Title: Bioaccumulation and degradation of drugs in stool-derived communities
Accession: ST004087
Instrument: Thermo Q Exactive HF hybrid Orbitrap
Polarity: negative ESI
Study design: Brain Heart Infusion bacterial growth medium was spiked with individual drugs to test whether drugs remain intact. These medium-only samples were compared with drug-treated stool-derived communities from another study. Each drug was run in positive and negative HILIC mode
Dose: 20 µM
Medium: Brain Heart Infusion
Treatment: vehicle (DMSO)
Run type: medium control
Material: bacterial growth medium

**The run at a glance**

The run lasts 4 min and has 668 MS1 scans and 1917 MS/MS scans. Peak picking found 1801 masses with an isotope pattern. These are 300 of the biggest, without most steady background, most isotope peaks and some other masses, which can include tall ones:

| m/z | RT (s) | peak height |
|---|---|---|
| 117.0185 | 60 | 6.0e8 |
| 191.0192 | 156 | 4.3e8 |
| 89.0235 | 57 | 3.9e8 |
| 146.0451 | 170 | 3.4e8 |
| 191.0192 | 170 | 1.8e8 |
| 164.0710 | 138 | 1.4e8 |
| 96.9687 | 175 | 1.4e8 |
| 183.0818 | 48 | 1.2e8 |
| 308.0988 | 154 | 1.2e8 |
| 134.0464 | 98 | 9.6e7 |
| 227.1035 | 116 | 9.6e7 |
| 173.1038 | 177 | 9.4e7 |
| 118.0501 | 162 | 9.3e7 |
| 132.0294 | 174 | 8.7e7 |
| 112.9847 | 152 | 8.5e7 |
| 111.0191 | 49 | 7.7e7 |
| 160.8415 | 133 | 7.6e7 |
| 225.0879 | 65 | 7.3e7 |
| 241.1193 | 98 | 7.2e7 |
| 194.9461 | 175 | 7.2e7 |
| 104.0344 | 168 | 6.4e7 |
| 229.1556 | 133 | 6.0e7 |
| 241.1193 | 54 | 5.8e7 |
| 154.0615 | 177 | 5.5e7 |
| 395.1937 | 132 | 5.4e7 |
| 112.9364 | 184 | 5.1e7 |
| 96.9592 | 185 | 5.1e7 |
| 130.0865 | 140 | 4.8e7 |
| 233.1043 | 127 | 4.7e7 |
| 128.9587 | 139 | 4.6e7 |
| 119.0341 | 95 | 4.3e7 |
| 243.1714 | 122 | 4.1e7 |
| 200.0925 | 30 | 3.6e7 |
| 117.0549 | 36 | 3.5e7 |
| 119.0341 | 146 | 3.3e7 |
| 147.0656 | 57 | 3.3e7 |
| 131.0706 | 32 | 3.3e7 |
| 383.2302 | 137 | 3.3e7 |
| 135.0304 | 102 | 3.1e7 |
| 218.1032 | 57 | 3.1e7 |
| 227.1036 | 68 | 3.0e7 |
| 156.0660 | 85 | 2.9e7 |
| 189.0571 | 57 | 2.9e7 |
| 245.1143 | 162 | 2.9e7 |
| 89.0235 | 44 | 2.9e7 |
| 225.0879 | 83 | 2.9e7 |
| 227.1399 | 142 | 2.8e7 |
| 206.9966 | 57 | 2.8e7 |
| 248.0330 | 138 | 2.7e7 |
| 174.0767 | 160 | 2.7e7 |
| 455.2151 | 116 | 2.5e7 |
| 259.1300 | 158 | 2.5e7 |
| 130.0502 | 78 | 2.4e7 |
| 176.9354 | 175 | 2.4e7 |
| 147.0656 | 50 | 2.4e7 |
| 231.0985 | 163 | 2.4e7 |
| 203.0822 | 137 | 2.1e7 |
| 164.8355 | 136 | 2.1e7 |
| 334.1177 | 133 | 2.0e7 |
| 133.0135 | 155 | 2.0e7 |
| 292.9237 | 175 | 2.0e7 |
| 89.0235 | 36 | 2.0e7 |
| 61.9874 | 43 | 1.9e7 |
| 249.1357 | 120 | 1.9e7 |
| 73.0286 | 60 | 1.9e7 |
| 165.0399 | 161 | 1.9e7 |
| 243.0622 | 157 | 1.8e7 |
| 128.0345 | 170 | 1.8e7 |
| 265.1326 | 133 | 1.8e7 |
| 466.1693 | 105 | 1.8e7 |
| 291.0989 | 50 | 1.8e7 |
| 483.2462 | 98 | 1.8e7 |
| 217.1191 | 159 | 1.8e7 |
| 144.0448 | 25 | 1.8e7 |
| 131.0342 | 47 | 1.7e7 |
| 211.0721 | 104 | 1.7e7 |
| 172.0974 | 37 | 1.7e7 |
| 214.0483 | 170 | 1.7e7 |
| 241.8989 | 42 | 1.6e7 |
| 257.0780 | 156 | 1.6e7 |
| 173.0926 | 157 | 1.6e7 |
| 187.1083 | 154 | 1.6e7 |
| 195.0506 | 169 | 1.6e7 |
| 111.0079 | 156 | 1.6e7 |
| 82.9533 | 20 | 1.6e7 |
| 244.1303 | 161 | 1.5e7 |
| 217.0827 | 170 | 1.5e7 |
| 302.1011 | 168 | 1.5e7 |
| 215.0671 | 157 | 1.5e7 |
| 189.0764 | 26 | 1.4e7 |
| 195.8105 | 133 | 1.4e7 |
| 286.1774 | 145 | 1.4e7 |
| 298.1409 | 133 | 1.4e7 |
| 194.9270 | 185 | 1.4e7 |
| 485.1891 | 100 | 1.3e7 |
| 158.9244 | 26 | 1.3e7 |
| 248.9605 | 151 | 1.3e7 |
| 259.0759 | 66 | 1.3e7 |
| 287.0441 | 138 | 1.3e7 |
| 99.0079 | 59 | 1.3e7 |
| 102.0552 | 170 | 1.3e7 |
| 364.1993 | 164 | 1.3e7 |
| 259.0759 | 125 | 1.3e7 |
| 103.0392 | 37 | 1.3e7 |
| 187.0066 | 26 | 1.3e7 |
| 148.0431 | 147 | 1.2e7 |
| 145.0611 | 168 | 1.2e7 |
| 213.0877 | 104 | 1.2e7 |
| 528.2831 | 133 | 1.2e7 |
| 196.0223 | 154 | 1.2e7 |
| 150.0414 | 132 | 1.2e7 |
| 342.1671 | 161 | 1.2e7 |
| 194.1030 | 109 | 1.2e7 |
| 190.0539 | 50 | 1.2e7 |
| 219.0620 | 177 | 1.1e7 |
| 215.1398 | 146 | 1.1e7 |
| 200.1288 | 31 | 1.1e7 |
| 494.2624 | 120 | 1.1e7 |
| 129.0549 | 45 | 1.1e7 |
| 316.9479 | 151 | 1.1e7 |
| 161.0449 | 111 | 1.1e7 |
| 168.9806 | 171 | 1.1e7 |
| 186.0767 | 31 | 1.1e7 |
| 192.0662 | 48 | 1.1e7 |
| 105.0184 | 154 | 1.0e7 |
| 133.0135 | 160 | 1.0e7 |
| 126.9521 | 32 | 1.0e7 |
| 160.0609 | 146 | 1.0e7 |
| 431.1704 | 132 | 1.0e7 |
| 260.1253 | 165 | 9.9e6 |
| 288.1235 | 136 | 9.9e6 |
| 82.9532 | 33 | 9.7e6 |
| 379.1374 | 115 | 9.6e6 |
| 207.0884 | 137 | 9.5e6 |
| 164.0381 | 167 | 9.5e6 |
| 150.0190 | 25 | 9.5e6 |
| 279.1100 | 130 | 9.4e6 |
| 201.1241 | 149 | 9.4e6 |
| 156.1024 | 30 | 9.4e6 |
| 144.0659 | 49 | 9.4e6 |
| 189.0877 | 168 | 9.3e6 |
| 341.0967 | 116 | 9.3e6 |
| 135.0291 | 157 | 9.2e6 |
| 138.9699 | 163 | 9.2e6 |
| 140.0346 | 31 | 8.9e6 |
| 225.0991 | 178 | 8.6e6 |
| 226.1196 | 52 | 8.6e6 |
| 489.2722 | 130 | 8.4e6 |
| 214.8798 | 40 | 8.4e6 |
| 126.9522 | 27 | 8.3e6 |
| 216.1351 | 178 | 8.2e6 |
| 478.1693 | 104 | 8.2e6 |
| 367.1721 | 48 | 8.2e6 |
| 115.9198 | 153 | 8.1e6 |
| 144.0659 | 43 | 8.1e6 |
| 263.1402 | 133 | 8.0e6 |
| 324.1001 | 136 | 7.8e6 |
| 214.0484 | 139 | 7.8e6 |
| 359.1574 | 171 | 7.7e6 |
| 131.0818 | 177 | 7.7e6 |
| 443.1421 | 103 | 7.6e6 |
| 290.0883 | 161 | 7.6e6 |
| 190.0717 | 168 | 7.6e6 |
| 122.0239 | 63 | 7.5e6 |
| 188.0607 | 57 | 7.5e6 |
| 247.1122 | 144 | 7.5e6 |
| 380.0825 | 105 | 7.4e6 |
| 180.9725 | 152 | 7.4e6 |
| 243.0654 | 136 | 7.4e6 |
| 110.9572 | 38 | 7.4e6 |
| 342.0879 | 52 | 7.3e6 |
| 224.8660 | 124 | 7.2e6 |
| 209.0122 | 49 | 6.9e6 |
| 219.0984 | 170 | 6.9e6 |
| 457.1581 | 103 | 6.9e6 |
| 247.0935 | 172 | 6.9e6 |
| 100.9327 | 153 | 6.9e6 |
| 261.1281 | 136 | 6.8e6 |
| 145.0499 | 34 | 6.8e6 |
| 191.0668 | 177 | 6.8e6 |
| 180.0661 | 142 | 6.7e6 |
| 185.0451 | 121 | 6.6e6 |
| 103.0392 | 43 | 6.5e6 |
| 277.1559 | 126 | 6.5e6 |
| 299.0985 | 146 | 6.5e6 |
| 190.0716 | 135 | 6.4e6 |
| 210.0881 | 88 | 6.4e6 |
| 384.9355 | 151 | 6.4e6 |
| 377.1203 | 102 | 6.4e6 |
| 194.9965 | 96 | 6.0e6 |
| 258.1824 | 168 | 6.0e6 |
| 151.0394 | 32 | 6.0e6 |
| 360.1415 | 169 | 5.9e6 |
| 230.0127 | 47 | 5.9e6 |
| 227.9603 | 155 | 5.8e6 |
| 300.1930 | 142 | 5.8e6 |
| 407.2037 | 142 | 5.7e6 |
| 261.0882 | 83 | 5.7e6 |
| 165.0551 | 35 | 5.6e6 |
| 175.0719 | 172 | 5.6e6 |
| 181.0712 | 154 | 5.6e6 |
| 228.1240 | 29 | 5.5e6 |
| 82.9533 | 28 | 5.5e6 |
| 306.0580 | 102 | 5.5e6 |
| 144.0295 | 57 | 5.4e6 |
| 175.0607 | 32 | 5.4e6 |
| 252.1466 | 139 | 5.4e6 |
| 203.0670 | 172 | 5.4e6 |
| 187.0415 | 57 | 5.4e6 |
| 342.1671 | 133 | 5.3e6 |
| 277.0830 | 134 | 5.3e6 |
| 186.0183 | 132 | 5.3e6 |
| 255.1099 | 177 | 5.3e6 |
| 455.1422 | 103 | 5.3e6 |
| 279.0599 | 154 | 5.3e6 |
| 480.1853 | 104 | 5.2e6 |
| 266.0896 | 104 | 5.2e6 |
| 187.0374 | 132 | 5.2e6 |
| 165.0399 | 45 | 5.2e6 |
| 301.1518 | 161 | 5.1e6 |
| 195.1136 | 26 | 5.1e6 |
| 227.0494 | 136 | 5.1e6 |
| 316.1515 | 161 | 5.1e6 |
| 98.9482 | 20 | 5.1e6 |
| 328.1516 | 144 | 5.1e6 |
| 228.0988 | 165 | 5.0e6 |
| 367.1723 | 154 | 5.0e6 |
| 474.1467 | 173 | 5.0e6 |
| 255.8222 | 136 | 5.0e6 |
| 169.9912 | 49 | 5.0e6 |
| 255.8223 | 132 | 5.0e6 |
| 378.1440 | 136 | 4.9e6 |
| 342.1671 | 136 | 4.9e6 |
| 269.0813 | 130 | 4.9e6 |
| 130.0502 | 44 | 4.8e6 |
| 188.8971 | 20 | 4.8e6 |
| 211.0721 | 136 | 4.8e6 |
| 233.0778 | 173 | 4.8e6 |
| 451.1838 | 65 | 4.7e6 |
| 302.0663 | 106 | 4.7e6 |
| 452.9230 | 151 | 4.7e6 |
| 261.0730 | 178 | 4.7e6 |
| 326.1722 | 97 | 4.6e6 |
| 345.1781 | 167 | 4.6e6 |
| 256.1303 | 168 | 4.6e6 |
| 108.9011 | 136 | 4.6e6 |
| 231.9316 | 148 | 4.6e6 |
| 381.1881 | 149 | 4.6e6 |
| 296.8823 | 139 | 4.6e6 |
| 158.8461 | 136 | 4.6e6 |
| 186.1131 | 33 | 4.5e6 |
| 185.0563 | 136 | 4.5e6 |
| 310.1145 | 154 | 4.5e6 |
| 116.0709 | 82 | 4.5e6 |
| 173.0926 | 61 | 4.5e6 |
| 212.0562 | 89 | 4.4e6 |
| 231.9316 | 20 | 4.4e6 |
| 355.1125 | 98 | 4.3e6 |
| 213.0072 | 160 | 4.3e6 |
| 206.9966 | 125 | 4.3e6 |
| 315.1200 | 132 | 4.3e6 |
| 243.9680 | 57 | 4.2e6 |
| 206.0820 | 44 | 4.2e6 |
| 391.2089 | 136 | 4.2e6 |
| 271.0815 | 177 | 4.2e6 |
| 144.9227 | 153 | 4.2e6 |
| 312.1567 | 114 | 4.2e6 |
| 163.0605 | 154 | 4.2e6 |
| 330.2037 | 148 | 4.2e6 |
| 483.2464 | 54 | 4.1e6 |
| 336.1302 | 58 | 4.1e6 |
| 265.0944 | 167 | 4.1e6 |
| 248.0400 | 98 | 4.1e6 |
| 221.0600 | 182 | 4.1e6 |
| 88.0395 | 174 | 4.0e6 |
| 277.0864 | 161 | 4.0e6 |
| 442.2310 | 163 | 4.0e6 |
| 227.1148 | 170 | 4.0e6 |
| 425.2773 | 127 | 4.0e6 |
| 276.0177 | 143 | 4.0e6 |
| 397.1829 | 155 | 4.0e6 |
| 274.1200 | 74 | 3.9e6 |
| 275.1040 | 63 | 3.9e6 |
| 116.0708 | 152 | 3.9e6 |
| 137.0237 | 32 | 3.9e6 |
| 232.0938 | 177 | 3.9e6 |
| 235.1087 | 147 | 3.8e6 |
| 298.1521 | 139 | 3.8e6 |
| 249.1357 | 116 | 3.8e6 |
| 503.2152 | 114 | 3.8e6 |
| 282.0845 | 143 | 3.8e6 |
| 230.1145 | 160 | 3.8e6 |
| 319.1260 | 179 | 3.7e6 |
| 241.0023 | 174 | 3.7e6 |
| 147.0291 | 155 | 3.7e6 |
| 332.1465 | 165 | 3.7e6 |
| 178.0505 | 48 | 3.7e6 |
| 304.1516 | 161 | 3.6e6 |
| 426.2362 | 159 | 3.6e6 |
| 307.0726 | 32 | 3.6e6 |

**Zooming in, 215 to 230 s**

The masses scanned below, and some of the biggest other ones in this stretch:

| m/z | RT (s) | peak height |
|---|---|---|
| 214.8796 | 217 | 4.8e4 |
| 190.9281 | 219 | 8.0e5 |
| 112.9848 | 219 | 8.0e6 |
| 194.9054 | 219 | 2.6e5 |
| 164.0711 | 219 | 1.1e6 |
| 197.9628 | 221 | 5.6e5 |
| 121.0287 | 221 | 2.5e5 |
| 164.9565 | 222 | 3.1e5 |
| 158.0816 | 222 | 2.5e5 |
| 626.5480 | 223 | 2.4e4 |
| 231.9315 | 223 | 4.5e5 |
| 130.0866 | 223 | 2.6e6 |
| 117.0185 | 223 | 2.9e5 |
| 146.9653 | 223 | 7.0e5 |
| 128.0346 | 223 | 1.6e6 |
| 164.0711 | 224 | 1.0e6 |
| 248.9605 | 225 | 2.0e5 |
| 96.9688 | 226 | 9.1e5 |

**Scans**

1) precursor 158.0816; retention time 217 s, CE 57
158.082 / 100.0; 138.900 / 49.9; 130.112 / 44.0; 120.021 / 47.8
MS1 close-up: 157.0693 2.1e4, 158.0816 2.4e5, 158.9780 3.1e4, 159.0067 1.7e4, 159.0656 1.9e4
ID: Best ion formula, uncertain: C7H12NO3-. This scan alone may not settle the call. Much of the strong signal is not assigned to this ion.

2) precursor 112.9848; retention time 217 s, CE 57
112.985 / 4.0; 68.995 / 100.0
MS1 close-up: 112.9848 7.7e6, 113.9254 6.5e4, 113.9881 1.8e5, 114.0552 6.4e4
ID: [M-H]- of C2HF3O2, probably Trifluoroacetic acid, O=C(O)C(F)(F)F. Confidence 0.77. Class: Carboxylic acids and derivatives. This scan alone may not settle the call.
Assigned peaks:
  m/z 112.985 precursor
  m/z 68.995 CF3- (CO2 lost)
Candidates for C2HF3O2 [M-H]-, with the chance of each:
  Trifluoroacetic acid, O=C(O)C(F)(F)F (77%)
  something else (23%)

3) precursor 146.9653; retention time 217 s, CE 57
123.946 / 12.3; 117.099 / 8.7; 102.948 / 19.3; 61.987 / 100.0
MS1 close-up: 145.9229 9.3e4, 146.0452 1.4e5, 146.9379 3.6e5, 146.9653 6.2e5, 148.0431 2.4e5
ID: Likely inorganic or metal-containing ion. This scan alone may not settle the call. Confidence 0.77.

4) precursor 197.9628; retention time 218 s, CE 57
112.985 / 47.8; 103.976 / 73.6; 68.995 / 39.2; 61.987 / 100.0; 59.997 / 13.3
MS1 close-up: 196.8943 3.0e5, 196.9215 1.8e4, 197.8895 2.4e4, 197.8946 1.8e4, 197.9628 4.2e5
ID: Reads as salt cluster ion (C2NO5F3Na-). Confidence 0.97.

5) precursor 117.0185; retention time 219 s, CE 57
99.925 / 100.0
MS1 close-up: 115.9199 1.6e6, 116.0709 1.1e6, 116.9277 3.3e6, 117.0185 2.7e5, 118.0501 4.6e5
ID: Composition C4H5O4-; not identified further. The spectrum may be mixed.

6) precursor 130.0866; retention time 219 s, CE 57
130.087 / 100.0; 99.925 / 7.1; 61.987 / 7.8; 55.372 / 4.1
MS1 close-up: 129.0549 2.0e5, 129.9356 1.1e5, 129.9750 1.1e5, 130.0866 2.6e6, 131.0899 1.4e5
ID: Best ion formula, uncertain: C6H12NO2-. This scan alone may not settle the call.

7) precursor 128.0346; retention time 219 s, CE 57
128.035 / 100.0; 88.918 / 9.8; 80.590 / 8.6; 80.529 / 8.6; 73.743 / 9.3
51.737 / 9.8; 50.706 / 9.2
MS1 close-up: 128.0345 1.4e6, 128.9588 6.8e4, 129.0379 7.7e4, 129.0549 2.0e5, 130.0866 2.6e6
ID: Composition C5H6NO3-; not identified further. This scan alone may not settle the call.

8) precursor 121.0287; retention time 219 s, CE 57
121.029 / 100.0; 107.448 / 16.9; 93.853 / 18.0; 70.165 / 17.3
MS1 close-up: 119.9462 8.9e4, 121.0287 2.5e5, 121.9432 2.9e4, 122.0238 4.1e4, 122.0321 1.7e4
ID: Best ion formula, uncertain: C7H5O2-. Possibly formed in the source.

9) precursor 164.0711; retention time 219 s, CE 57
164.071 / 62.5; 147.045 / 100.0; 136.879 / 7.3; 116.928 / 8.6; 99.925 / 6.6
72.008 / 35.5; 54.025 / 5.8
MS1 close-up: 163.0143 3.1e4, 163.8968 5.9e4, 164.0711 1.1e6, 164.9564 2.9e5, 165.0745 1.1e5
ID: [M-H]- of C9H11NO2, probably Phenylalanine, NC(Cc1ccccc1)C(=O)O. Confidence 0.75. Class: Carboxylic acids and derivatives.
Assigned peaks:
  m/z 164.071 precursor
  m/z 147.045 C9H7O2- (NH3 lost)
  m/z 72.008 C2H2NO2- (C7H8 lost)
Candidates for C9H11NO2 [M-H]-, with the chance of each:
  Phenylalanine, NC(Cc1ccccc1)C(=O)O (75%)
  something else (25%)

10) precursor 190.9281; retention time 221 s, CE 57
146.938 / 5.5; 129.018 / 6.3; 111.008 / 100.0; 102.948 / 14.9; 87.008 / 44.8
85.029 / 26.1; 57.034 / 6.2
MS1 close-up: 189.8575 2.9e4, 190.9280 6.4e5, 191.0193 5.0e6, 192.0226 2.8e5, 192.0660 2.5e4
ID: Likely inorganic or metal-containing ion. This scan alone may not settle the call. Confidence 0.78. The spectrum may be mixed.

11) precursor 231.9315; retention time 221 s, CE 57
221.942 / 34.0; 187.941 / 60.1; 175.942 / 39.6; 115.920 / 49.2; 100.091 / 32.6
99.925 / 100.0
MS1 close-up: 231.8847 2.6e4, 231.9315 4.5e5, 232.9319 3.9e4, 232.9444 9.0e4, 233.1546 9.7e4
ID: Likely inorganic or metal-containing ion. Confidence 0.80.

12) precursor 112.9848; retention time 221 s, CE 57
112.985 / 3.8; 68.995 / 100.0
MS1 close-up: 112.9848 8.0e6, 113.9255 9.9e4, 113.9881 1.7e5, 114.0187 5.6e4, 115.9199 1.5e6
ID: [M-H]- of C2HF3O2, probably Trifluoroacetic acid, O=C(O)C(F)(F)F. Confidence 0.77. Class: Carboxylic acids and derivatives. This scan alone may not settle the call.
Assigned peaks:
  m/z 112.985 precursor
  m/z 68.995 CF3- (CO2 lost)
Candidates for C2HF3O2 [M-H]-, with the chance of each:
  Trifluoroacetic acid, O=C(O)C(F)(F)F (77%)
  something else (23%)

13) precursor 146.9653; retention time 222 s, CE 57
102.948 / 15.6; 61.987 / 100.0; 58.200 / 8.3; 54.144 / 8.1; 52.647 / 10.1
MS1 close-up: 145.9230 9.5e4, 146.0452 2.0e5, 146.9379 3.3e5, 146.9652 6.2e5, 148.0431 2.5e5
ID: Likely inorganic or metal-containing ion. This scan alone may not settle the call. Confidence 0.76.

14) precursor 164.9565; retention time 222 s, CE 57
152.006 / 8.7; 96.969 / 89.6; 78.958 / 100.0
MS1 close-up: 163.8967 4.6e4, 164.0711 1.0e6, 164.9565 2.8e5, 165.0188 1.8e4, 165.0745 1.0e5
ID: Best ion formula, uncertain: C2H3ClNaO5-. Another ion of the same compound would help confirm this. Confidence 0.57.
Assigned peaks:
  m/z 96.969 CH2ClO3- (CHNaO2 lost)
  m/z 78.958 CClO2- (CH3NaO3 lost)

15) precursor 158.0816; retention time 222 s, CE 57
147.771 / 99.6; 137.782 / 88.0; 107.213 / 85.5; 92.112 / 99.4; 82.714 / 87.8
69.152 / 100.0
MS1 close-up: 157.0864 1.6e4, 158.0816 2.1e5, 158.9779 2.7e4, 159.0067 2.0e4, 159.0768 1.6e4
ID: Best ion formula, uncertain: C7H12NO3-. This scan alone may not settle the call. Much of the strong signal is not assigned to this ion.

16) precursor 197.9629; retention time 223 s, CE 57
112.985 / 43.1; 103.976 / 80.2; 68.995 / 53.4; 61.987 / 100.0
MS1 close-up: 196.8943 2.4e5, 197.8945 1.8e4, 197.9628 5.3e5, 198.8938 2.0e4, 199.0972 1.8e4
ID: Reads as salt cluster ion (C2NO5F3Na-). Confidence 0.97.

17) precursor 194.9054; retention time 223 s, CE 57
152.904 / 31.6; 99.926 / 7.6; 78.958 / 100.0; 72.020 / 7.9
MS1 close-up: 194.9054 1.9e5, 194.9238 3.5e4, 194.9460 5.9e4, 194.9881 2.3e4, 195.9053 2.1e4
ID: Likely inorganic or metal-containing ion. This scan alone may not settle the call. Confidence 0.78.

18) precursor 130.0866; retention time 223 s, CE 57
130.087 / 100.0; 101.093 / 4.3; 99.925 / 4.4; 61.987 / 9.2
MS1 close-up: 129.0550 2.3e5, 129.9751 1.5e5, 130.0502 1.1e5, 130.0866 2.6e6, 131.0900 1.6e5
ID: Best ion formula, uncertain: C6H12NO2-.

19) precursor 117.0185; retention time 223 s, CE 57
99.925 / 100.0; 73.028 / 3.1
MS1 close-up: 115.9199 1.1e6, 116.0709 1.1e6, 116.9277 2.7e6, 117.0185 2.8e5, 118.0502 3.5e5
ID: Composition C4H5O4-; not identified further. The spectrum may be mixed.

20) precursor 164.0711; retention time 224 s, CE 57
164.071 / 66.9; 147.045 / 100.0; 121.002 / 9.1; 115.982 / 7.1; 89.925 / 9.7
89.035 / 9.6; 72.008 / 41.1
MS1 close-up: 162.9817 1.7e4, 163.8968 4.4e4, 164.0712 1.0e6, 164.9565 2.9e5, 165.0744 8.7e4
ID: Tentatively Phenylalanine, NC(Cc1ccccc1)C(=O)O (C9H11NO2, [M-H]-). Confidence 0.52.
Assigned peaks:
  m/z 164.071 precursor
  m/z 147.045 C9H7O2- (NH3 lost)
  m/z 72.008 C2H2NO2- (C7H8 lost)
Candidates for C9H11NO2 [M-H]-, with the chance of each:
  Phenylalanine, NC(Cc1ccccc1)C(=O)O (52%)
  something else (48%)

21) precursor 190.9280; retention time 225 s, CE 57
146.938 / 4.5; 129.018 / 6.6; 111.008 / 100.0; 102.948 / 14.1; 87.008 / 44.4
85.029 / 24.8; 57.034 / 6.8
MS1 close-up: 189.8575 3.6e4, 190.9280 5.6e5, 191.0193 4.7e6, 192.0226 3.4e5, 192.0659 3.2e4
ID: Likely inorganic or metal-containing ion. This scan alone may not settle the call. Confidence 0.78. The spectrum may be mixed.

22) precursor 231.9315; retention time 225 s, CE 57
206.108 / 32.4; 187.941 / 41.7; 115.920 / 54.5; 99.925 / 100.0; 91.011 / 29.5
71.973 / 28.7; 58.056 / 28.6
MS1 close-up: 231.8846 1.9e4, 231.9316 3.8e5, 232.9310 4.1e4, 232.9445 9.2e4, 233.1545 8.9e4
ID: Likely inorganic or metal-containing ion. Confidence 0.65.

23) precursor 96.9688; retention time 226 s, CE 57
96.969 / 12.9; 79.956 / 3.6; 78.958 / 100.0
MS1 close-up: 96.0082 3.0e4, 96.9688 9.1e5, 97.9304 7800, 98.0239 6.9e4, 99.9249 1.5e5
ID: Best ion formula, uncertain: CH2ClO3-. This scan alone may not settle the call. Confidence 0.78.
Assigned peaks:
  m/z 96.969 precursor
  m/z 78.958 CClO2- (H2O lost)

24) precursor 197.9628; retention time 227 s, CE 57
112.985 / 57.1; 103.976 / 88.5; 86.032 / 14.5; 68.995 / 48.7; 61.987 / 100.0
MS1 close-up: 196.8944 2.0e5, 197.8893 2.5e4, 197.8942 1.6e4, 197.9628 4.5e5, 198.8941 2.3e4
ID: Reads as salt cluster ion (C2NO5F3Na-). Confidence 0.97.

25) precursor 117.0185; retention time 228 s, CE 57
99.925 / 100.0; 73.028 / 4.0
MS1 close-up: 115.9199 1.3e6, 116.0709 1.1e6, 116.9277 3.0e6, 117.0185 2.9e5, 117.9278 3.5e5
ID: Composition C4H5O4-; not identified further. The spectrum may be mixed.

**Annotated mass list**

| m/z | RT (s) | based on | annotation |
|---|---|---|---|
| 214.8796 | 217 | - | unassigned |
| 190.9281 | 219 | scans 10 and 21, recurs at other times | probably an inorganic or metal-containing ion (perhaps background, or a peak's tail) |
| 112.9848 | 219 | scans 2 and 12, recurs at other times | likely Trifluoroacetic acid, C2HF3O2 [M-H]-, usually a lab contaminant (perhaps background, or a peak's tail) |
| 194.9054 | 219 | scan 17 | probably an inorganic or metal-containing ion |
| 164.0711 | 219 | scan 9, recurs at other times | likely Phenylalanine, C9H11NO2 [M-H]- (perhaps background, or a peak's tail) |
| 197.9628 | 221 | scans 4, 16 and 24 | probably a salt cluster ion |
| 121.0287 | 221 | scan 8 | tentatively C7H5O2- |
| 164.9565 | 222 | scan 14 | tentatively C2H3ClNaO5- |
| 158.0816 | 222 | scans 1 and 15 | tentatively C7H12NO3- (the spectrum may be mixed) |
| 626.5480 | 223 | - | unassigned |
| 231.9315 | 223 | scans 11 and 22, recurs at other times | probably an inorganic or metal-containing ion (perhaps background, or a peak's tail) |
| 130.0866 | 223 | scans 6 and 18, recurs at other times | tentatively C6H12NO2- (perhaps background, or a peak's tail) |
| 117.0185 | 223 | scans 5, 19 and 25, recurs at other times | probably C4H5O4- (the spectrum may be mixed) (perhaps background, or a peak's tail) |
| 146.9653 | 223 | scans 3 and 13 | probably an inorganic or metal-containing ion |
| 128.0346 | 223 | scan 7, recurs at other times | probably C5H6NO3- (perhaps background, or a peak's tail) |
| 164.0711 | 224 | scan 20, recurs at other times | tentatively Phenylalanine, C9H11NO2 [M-H]- (perhaps background, or a peak's tail) |
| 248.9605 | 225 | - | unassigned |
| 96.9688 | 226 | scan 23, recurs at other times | tentatively CH2ClO3- (perhaps background, or a peak's tail) |